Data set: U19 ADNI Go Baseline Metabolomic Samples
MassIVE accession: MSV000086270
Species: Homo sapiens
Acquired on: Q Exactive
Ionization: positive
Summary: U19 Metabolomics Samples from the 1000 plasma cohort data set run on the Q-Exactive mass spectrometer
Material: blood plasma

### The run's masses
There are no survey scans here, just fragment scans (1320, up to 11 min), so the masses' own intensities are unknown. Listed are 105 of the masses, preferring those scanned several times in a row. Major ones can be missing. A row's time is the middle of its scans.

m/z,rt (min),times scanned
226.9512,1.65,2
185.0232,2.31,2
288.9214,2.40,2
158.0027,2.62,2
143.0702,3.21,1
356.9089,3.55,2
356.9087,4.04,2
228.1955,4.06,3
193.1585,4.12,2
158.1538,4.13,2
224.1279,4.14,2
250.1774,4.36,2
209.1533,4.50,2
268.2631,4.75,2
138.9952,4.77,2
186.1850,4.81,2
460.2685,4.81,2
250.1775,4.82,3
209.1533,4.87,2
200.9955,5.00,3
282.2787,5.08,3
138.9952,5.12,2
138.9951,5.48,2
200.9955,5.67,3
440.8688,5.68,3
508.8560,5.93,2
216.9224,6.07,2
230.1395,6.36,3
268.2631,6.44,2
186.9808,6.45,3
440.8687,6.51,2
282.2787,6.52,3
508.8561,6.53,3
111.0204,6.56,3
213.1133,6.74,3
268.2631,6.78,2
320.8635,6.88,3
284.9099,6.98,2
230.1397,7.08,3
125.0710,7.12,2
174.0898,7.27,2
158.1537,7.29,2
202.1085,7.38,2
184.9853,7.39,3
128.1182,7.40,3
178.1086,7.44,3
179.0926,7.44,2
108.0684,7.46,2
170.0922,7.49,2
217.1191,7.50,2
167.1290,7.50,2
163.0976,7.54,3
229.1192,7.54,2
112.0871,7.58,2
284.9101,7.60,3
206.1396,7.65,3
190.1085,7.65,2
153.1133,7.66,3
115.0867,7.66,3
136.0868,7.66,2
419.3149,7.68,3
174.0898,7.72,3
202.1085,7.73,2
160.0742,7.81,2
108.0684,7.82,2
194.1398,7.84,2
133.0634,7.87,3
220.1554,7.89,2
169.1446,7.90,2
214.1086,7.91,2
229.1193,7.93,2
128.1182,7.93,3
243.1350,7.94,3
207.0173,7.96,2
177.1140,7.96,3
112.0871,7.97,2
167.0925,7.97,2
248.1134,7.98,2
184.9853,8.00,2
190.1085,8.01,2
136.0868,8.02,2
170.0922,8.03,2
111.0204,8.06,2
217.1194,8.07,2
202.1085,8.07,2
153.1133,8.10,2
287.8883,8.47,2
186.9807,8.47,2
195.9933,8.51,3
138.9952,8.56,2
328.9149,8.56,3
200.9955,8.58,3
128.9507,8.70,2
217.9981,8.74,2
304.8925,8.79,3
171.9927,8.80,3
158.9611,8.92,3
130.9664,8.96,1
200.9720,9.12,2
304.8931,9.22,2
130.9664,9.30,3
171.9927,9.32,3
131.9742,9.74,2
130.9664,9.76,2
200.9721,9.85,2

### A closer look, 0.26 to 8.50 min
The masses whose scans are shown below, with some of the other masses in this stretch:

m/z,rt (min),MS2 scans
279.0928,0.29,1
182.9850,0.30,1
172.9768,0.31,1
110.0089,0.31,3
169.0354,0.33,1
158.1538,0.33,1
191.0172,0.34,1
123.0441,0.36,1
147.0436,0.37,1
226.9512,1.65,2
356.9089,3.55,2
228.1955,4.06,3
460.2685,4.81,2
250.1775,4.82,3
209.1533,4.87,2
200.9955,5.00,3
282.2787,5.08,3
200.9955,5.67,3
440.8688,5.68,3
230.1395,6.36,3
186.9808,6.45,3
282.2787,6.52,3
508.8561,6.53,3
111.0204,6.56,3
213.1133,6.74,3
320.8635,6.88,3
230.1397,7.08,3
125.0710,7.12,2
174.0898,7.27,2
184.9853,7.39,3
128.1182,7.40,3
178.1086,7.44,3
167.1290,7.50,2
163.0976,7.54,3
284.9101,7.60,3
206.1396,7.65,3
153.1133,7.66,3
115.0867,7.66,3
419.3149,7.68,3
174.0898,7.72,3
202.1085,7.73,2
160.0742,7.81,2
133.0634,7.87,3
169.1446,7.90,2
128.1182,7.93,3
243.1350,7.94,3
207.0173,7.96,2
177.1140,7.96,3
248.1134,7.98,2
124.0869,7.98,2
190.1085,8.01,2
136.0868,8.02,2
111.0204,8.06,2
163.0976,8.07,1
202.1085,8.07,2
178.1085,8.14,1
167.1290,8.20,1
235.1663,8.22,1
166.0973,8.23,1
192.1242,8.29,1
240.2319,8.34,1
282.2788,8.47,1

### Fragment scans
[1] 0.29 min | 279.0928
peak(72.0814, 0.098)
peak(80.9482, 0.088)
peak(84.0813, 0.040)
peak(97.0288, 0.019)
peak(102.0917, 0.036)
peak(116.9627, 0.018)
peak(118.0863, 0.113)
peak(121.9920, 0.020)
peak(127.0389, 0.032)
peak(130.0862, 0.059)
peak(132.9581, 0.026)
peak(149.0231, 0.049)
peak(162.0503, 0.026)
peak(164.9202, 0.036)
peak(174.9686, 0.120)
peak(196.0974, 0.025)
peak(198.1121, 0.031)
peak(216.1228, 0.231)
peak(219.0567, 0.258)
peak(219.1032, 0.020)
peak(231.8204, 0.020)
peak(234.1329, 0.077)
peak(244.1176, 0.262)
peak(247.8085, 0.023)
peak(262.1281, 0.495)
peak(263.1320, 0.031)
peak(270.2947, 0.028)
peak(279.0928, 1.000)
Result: Ion formula probably C18H16OP+. A better scan would help confirm this. Much of the strong signal is not assigned to this ion.

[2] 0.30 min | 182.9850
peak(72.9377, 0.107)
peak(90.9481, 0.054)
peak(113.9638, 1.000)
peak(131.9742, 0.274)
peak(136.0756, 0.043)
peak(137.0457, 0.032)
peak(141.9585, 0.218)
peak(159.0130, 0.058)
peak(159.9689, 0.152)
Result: Likely inorganic or metal-containing ion.

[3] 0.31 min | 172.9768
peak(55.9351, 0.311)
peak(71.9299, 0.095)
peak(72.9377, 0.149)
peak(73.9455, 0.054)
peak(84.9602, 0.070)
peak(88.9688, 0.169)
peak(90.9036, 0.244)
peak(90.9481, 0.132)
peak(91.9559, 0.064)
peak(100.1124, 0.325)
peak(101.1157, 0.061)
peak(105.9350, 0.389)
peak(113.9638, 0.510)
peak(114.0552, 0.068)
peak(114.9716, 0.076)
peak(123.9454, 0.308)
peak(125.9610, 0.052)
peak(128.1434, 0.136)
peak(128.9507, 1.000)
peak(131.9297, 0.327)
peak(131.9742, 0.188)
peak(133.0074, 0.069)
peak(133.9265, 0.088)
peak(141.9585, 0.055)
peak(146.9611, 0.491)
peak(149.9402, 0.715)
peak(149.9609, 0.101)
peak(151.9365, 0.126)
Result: Likely inorganic or metal-containing ion.

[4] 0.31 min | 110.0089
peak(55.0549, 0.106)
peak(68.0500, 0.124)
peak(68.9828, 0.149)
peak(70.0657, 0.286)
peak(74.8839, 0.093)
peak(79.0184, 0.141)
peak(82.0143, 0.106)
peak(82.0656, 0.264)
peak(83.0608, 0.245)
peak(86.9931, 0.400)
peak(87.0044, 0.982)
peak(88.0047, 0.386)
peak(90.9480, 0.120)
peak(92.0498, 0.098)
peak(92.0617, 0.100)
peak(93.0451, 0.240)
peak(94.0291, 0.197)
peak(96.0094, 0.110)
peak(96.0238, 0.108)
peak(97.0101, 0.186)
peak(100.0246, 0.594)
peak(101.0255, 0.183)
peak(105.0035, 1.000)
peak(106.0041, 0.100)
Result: Probably not a sample metabolite as such: magnesium adduct ion, MgC3H4NO2+.

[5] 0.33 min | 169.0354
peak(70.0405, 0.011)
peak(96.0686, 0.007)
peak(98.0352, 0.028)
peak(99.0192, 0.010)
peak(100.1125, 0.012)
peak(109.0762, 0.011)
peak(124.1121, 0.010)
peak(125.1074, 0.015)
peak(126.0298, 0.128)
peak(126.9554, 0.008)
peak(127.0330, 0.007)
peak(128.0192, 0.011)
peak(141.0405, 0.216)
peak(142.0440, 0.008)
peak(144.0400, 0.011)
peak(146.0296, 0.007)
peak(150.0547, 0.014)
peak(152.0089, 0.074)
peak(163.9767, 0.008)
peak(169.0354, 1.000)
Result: Level 2: Uric acid | C5H4N4O3 | [M+H]+ | O=c1[nH]c(=O)c2[nH]c(=O)[nH]c2[nH]1. Compound class: Organoheterocyclic compounds / Imidazopyrimidines.
Annotated peaks:
  98.0352 C3H4N3O+ (loss of C2HNO2)
  99.0192 C3H3N2O2+ (loss of C2H2N2O)
  126.0298 C4H4N3O2+ (loss of HNCO)
  141.0405 C4H5N4O2+ (loss of CO)
  169.0354 precursor

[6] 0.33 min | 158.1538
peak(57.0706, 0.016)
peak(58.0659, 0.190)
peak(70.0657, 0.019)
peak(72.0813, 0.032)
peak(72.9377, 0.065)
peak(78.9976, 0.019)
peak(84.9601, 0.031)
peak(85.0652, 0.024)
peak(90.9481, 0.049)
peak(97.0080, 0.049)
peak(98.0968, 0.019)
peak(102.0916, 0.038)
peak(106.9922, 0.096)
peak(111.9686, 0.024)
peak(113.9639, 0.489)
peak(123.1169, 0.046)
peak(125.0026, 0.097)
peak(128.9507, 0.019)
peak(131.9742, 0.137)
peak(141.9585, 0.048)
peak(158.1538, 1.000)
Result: The ion is C9H20NO+. A better scan would help confirm this.

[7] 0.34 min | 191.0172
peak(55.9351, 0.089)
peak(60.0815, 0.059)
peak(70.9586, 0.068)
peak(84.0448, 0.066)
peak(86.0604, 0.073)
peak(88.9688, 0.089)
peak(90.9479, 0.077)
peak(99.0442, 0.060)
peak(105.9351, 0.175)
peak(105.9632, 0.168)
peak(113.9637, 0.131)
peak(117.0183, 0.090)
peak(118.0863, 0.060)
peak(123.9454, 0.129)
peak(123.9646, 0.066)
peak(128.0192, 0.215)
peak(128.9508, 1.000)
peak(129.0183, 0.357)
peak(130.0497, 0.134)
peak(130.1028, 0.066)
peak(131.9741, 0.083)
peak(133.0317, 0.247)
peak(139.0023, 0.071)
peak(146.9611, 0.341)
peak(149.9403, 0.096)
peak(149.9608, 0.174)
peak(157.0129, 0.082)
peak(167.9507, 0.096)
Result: Elutes with scan 5, and together they fit one molecule, C5H4N4O3, as [M+H]+ there and [M+Na]+ here. The ion is then C5H4N4NaO3+.

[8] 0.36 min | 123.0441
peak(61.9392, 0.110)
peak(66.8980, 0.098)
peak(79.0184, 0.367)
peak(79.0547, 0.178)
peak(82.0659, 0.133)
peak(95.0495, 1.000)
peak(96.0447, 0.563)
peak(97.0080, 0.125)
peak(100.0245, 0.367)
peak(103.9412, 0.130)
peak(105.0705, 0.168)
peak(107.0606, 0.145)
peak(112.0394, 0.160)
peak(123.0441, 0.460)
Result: Ion formula probably C7H7O2+.

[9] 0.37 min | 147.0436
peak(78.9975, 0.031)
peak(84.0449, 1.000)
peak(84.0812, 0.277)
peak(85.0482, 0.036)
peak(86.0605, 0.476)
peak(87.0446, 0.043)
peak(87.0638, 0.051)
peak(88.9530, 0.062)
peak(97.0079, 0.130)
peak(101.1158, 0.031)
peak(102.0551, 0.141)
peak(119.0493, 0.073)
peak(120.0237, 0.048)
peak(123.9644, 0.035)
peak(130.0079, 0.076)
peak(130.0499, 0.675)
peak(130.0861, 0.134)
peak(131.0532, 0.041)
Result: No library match. Formula: undetermined. Low-mass fragments fit 86.0605 C4H8NO+, 84.0812 C5H10N+, 84.0449 C4H6NO+. Possible markers: 84.0812 (lysine or pipecolate immonium), 84.0449 (glutamate or glutamine fragment).

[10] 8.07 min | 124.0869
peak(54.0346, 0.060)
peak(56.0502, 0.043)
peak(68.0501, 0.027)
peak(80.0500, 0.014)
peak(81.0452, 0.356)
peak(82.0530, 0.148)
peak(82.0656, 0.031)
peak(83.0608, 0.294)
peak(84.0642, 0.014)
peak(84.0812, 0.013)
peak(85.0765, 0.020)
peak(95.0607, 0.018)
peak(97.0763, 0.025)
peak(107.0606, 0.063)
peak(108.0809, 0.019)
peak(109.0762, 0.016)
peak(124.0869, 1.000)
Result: The ion is C6H10N3+.
Annotated peaks:
  54.0346 C3H4N+ (loss of C3H6N2)
  56.0502 C3H6N+ (loss of C3H4N2)
  68.0501 C4H6N+ (loss of C2H4N2)
  80.0500 C5H6N+ (loss of CH4N2)
  81.0452 C4H5N2+ (loss of C2H5N)
  82.0656 C5H8N+ (loss of CH2N2)
  83.0608 C4H7N2+ (loss of C2H3N)
  85.0765 C4H9N2+ (loss of C2HN)
  95.0607 C5H7N2+ (loss of CH3N)
  97.0763 C5H9N2+ (loss of HCN)
  107.0606 C6H7N2+ (loss of NH3)
  124.0869 precursor

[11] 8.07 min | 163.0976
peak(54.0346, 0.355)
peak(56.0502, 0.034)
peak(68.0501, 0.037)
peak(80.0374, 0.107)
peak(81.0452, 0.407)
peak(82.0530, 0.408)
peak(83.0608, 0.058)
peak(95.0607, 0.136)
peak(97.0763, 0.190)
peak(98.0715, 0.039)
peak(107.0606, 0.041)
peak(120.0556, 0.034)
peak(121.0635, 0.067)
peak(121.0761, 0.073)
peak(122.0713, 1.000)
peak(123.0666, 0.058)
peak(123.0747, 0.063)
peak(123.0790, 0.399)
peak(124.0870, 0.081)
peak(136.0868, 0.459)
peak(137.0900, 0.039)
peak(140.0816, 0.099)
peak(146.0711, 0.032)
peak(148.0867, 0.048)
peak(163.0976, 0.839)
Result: The ion is C8H11N4+.
Annotated peaks:
  54.0346 C3H4N+
  80.0374 C4H4N2+•
  81.0452 C4H5N2+ (loss of C4H6N2)
  83.0608 C4H7N2+ (loss of C4H4N2)
  95.0607 C5H7N2+ (loss of C3H4N2)
  97.0763 C5H9N2+ (loss of C3H2N2)
  107.0606 C6H7N2+ (loss of C2H4N2)
  121.0761 C7H9N2+ (loss of CH2N2)
  122.0713 C6H8N3+ (loss of C2H3N)
  123.0666 C5H7N4+ (loss of C3H4)
  123.0790 C6H9N3+•
  124.0870 C6H10N3+ (loss of C2HN)
  136.0868 C7H10N3+ (loss of HCN)
  163.0976 precursor

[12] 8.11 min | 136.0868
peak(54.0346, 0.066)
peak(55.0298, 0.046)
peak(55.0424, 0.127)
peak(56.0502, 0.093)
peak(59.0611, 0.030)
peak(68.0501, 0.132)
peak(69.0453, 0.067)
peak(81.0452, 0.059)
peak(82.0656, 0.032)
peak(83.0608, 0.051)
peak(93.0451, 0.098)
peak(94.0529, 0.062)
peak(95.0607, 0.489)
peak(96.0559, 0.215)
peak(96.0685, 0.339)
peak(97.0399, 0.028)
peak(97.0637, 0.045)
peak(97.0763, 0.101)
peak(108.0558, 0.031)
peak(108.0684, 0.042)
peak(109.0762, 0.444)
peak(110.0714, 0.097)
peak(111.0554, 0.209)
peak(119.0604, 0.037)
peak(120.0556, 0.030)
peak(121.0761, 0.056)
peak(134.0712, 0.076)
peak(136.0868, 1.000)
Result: The ion is C7H10N3+.
Annotated peaks:
  54.0346 C3H4N+ (loss of C4H6N2)
  55.0298 C2H3N2+ (loss of C5H7N)
  56.0502 C3H6N+ (loss of C4H4N2)
  59.0611 C2H7N2+ (loss of C5H3N)
  68.0501 C4H6N+ (loss of C3H4N2)
  69.0453 C3H5N2+ (loss of C4H5N)
  81.0452 C4H5N2+ (loss of C3H5N)
  82.0656 C5H8N+ (loss of C2H2N2)
  83.0608 C4H7N2+ (loss of C3H3N)
  93.0451 C5H5N2+ (loss of C2H5N)
  94.0529 C5H6N2+•
  95.0607 C5H7N2+ (loss of C2H3N)
  96.0559 C4H6N3+ (loss of C3H4)
  97.0763 C5H9N2+ (loss of C2HN)
  108.0558 C5H6N3+ (loss of C2H4)
  109.0762 C6H9N2+ (loss of HCN)
  110.0714 C5H8N3+ (loss of C2H2)
  119.0604 C7H7N2+ (loss of NH3)
  120.0556 C6H6N3+ (loss of CH4)
  136.0868 precursor

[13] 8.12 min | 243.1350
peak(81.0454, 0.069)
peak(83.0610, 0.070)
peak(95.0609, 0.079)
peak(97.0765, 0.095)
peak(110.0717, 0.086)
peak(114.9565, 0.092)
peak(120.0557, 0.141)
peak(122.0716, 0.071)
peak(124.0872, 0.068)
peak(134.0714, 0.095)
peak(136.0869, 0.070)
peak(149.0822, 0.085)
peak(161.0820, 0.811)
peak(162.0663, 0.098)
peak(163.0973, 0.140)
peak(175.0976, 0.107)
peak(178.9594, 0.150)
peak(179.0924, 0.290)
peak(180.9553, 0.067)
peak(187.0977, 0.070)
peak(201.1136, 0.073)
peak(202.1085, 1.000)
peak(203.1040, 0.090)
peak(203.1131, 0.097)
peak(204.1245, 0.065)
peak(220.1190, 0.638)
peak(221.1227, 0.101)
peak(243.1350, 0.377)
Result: The ion is C12H15N6+. Another ion of the same compound would help confirm this.
Annotated peaks:
  81.0454 C4H5N2+
  83.0610 C4H7N2+
  95.0609 C5H7N2+
  97.0765 C5H9N2+
  110.0717 C5H8N3+
  120.0557 C6H6N3+
  122.0716 C6H8N3+
  124.0872 C6H10N3+
  134.0714 C7H8N3+
  136.0869 C7H10N3+
  149.0822 C7H9N4+ (loss of C5H6N2)
  161.0820 C8H9N4+ (loss of C4H6N2)
  163.0973 C8H11N4+ (loss of C4H4N2)
  175.0976 C9H11N4+ (loss of C3H4N2)
  187.0977 C10H11N4+ (loss of C2H4N2)
  201.1136 C11H13N4+ (loss of CH2N2)
  202.1085 C10H12N5+ (loss of C2H3N)
  203.1040 C9H11N6+ (loss of C3H4)
  204.1245 C10H14N5+ (loss of C2HN)
  243.1350 precursor

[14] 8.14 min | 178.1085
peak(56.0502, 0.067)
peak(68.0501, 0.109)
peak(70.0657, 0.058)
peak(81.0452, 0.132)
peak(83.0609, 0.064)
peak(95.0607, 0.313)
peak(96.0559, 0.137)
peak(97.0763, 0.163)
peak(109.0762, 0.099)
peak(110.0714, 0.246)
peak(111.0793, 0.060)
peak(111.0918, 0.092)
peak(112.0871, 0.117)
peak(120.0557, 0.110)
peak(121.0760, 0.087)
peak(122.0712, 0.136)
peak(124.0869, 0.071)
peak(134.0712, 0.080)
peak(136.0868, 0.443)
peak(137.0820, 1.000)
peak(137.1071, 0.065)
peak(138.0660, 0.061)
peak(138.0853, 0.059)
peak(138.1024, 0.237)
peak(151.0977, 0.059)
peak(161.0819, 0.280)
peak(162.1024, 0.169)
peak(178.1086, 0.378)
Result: The ion is C8H12N5+.
Annotated peaks:
  56.0502 C3H6N+
  68.0501 C4H6N+
  70.0657 C4H8N+
  81.0452 C4H5N2+ (loss of C4H7N3)
  83.0609 C4H7N2+ (loss of C4H5N3)
  95.0607 C5H7N2+ (loss of C3H5N3)
  96.0559 C4H6N3+ (loss of C4H6N2)
  97.0763 C5H9N2+ (loss of C3H3N3)
  109.0762 C6H9N2+ (loss of C2H3N3)
  110.0714 C5H8N3+ (loss of C3H4N2)
  111.0918 C6H11N2+ (loss of C2HN3)
  112.0871 C5H10N3+ (loss of C3H2N2)
  120.0557 C6H6N3+ (loss of C2H6N2)
  121.0760 C7H9N2+ (loss of CH3N3)
  122.0712 C6H8N3+ (loss of C2H4N2)
  124.0869 C6H10N3+ (loss of C2H2N2)
  134.0712 C7H8N3+ (loss of CH4N2)
  136.0868 C7H10N3+ (loss of CH2N2)
  137.0820 C6H9N4+ (loss of C2H3N)
  138.1024 C7H12N3+ (loss of CN2)
  151.0977 C7H11N4+ (loss of HCN)
  161.0819 C8H9N4+ (loss of NH3)
  178.1086 precursor

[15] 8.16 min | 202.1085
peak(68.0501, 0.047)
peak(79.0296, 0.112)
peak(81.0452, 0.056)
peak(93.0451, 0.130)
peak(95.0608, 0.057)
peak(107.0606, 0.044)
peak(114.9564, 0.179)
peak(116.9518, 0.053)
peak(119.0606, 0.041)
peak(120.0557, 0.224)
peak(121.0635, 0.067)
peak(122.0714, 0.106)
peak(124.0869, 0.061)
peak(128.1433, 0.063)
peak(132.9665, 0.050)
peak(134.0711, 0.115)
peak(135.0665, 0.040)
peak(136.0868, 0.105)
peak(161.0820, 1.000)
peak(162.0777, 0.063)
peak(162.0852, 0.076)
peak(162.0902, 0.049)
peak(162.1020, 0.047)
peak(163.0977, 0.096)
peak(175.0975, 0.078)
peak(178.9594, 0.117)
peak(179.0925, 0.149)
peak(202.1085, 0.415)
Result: The ion is C10H12N5+.
Annotated peaks:
  68.0501 C4H6N+
  79.0296 C4H3N2+
  81.0452 C4H5N2+
  93.0451 C5H5N2+
  95.0608 C5H7N2+
  107.0606 C6H7N2+ (loss of C4H5N3)
  119.0606 C7H7N2+ (loss of C3H5N3)
  120.0557 C6H6N3+ (loss of C4H6N2)
  122.0714 C6H8N3+ (loss of C4H4N2)
  124.0869 C6H10N3+ (loss of C4H2N2)
  134.0711 C7H8N3+ (loss of C3H4N2)
  135.0665 C6H7N4+ (loss of C4H5N)
  136.0868 C7H10N3+ (loss of C3H2N2)
  161.0820 C8H9N4+ (loss of C2H3N)
  162.0777 C7H8N5+ (loss of C3H4)
  162.1020 C9H12N3+ (loss of CN2)
  163.0977 C8H11N4+ (loss of C2HN)
  175.0975 C9H11N4+ (loss of HCN)
  202.1085 precursor

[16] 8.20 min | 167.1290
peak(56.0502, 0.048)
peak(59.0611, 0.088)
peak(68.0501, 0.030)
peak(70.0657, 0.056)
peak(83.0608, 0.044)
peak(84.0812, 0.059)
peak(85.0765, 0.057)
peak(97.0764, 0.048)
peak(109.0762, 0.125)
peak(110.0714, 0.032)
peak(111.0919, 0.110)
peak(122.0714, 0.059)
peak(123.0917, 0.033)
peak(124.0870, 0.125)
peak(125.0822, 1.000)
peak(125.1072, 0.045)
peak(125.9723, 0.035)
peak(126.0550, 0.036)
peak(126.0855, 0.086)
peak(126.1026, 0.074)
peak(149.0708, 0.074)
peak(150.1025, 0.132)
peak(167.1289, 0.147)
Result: Ion C8H15N4+, likely [M+H]+ of C8H14N4; structure open.
Annotated peaks:
  56.0502 C3H6N+
  59.0611 C2H7N2+
  70.0657 C4H8N+ (loss of C4H7N3)
  83.0608 C4H7N2+ (loss of C4H8N2)
  84.0812 C5H10N+ (loss of C3H5N3)
  85.0765 C4H9N2+ (loss of C4H6N2)
  97.0764 C5H9N2+ (loss of C3H6N2)
  109.0762 C6H9N2+ (loss of C2H6N2)
  111.0919 C6H11N2+ (loss of C2H4N2)
  122.0714 C6H8N3+ (loss of C2H7N)
  124.0870 C6H10N3+ (loss of C2H5N)
  125.0822 C5H9N4+ (loss of C3H6)
  125.1072 C7H13N2+ (loss of CH2N2)
  126.1026 C6H12N3+ (loss of C2H3N)
  150.1025 C8H12N3+ (loss of NH3)
  167.1289 precursor

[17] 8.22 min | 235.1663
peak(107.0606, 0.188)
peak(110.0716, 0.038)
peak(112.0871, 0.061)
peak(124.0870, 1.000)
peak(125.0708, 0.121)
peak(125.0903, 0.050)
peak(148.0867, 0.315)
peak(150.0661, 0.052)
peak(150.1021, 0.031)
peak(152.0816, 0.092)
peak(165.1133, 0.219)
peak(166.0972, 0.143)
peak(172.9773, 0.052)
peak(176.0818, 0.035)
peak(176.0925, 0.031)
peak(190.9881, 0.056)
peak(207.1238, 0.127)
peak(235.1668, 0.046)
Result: The ion is C11H19N6+. Another ion of the same compound would help confirm this.
Annotated peaks:
  107.0606 C6H7N2+
  112.0871 C5H10N3+
  124.0870 C6H10N3+
  148.0867 C8H10N3+ (loss of C3H9N3)
  165.1133 C8H13N4+ (loss of C3H6N2)
  166.0972 C6H10N6+•
  235.1668 precursor

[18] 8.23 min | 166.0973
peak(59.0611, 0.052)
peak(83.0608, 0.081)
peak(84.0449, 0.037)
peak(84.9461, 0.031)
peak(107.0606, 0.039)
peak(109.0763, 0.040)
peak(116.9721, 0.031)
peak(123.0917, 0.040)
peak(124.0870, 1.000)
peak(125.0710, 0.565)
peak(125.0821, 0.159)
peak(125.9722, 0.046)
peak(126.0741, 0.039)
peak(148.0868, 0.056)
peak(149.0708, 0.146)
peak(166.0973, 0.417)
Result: The ion is C8H12N3O+.
Annotated peaks:
  59.0611 C2H7N2+
  83.0608 C4H7N2+ (loss of C4H5NO)
  109.0763 C6H9N2+ (loss of C2H3NO)
  123.0917 C7H11N2+ (loss of HNCO)
  124.0870 C6H10N3+ (loss of C2H2O)
  125.0710 C6H9N2O+ (loss of C2H3N)
  148.0868 C8H10N3+ (loss of H2O)
  149.0708 C8H9N2O+ (loss of NH3)
  166.0973 precursor

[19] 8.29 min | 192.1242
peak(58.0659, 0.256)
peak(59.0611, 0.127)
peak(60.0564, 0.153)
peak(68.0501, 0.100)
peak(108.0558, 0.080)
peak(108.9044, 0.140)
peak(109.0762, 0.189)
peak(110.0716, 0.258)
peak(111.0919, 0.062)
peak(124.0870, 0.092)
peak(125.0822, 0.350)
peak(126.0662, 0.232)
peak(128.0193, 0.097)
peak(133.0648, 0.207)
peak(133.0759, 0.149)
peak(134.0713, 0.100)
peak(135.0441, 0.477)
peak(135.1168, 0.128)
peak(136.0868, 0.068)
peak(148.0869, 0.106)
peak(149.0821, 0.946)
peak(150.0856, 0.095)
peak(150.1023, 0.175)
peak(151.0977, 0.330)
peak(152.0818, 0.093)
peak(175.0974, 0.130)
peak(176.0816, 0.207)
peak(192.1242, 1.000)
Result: The ion is C9H14N5+.
Annotated peaks:
  58.0659 C3H8N+
  59.0611 C2H7N2+
  68.0501 C4H6N+
  108.0558 C5H6N3+ (loss of C4H8N2)
  109.0762 C6H9N2+ (loss of C3H5N3)
  110.0716 C5H8N3+ (loss of C4H6N2)
  111.0919 C6H11N2+ (loss of C3H3N3)
  124.0870 C6H10N3+ (loss of C3H4N2)
  125.0822 C5H9N4+ (loss of C4H5N)
  133.0759 C8H9N2+ (loss of CH5N3)
  134.0713 C7H8N3+ (loss of C2H6N2)
  136.0868 C7H10N3+ (loss of C2H4N2)
  148.0869 C8H10N3+ (loss of CH4N2)
  149.0821 C7H9N4+ (loss of C2H5N)
  150.1023 C8H12N3+ (loss of CH2N2)
  151.0977 C7H11N4+ (loss of C2H3N)
  175.0974 C9H11N4+ (loss of NH3)
  192.1242 precursor

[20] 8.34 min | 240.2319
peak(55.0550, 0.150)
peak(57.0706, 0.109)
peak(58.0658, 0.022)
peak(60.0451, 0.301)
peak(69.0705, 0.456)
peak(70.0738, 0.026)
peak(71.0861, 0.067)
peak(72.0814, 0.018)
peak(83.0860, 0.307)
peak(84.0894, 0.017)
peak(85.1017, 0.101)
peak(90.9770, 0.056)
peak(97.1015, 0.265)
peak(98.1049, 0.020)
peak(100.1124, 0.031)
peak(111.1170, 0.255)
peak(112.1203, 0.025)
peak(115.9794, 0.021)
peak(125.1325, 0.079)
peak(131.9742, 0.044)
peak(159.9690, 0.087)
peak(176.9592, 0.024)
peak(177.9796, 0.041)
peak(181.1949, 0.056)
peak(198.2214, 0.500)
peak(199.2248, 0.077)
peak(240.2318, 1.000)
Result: The ion is C15H30NO+.
Annotated peaks:
  55.0550 C4H7+
  57.0706 C4H9+
  58.0658 C3H8N+
  60.0451 C2H6NO+
  69.0705 C5H9+
  71.0861 C5H11+
  83.0860 C6H11+
  85.1017 C6H13+
  97.1015 C7H13+
  100.1124 C6H14N+
  111.1170 C8H15+
  125.1325 C9H17+
  181.1949 C13H25+ (loss of C2H5NO)
  198.2214 C13H28N+ (loss of C2H2O)
  240.2318 precursor

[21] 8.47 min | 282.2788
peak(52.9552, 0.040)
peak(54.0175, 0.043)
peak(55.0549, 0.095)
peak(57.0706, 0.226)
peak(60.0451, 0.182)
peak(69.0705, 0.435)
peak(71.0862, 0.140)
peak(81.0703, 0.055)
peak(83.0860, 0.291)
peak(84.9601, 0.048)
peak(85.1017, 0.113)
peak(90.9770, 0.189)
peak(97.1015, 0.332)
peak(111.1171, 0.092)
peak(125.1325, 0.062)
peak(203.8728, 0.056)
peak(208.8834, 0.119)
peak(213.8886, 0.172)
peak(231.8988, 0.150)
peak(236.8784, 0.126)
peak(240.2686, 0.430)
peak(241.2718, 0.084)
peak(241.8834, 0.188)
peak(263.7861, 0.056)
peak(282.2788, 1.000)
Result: The ion is C18H36NO+.
Annotated peaks:
  55.0549 C4H7+
  57.0706 C4H9+
  60.0451 C2H6NO+
  69.0705 C5H9+
  71.0862 C5H11+
  81.0703 C6H9+
  83.0860 C6H11+
  85.1017 C6H13+
  97.1015 C7H13+
  111.1171 C8H15+
  125.1325 C9H17+
  240.2686 C16H34N+ (loss of C2H2O)
  282.2788 precursor
Chance of each structure:
  CCCCCCC=CCCCCCCCCNC(C)=O as [M+H]+ (in silico), p=0.09
  N-[(2S,3R)-3-hydroxyhexadecan-2-yl]acetamide, CCCCCCCCCCCCCC(O)C(C)NC(C)=O as [M+H-H2O]+, p=0.03
  none of these, p=0.88

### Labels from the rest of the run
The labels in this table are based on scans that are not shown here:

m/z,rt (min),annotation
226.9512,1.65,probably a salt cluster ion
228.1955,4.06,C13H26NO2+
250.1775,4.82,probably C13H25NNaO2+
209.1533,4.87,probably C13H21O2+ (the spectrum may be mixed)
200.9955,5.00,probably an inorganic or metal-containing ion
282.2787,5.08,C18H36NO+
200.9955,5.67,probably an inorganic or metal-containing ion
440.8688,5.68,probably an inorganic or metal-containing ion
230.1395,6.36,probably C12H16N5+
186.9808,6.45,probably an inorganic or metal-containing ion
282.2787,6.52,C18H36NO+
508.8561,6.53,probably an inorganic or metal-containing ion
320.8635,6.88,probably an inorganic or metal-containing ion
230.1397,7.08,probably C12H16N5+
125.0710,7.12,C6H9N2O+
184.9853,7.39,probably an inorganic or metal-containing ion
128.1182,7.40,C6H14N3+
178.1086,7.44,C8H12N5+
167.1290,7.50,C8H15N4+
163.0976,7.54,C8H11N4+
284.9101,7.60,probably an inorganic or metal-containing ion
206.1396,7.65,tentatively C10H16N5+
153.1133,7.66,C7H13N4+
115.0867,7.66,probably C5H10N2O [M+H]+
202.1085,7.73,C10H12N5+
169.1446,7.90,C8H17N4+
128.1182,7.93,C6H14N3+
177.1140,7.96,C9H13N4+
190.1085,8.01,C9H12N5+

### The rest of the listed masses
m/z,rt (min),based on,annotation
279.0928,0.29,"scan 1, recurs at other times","tentatively C18H16OP+ (the spectrum may be mixed) (perhaps background, or a peak's tail)"
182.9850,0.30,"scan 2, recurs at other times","probably an inorganic or metal-containing ion (perhaps background, or a peak's tail)"
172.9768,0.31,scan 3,probably an inorganic or metal-containing ion
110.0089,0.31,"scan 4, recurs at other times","probably a magnesium adduct ion (perhaps background, or a peak's tail)"
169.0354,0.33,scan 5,"putatively Uric acid, C5H4N4O3 [M+H]+"
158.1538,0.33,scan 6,probably C9H20NO+
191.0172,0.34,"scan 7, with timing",probably [M+Na]+ of the molecule that gives 169.0354 (putatively Uric acid)
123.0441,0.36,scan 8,tentatively C7H7O2+
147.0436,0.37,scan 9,unassigned
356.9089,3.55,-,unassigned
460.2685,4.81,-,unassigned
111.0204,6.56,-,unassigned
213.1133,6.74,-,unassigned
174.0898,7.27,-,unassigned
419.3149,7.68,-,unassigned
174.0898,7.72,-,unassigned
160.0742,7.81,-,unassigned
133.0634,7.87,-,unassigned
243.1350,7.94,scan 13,probably C12H15N6+
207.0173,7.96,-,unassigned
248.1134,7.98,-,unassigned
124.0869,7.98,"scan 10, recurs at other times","C6H10N3+ (perhaps background, or a peak's tail)"
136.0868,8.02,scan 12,C7H10N3+
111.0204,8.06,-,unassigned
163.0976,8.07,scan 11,C8H11N4+
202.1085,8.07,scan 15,C10H12N5+
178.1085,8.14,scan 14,C8H12N5+
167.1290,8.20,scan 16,probably C8H14N4 [M+H]+
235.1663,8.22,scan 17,probably C11H19N6+
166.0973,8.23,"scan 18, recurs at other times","C8H12N3O+ (perhaps background, or a peak's tail)"
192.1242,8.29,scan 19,C9H14N5+
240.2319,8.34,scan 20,C15H30NO+
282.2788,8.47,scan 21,C18H36NO+

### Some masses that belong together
- At 0.33 min, 2 masses probably come from one molecule, putatively Uric acid (C5H4N4O3): 169.0354 [M+H]+ and 191.0172 [M+Na]+.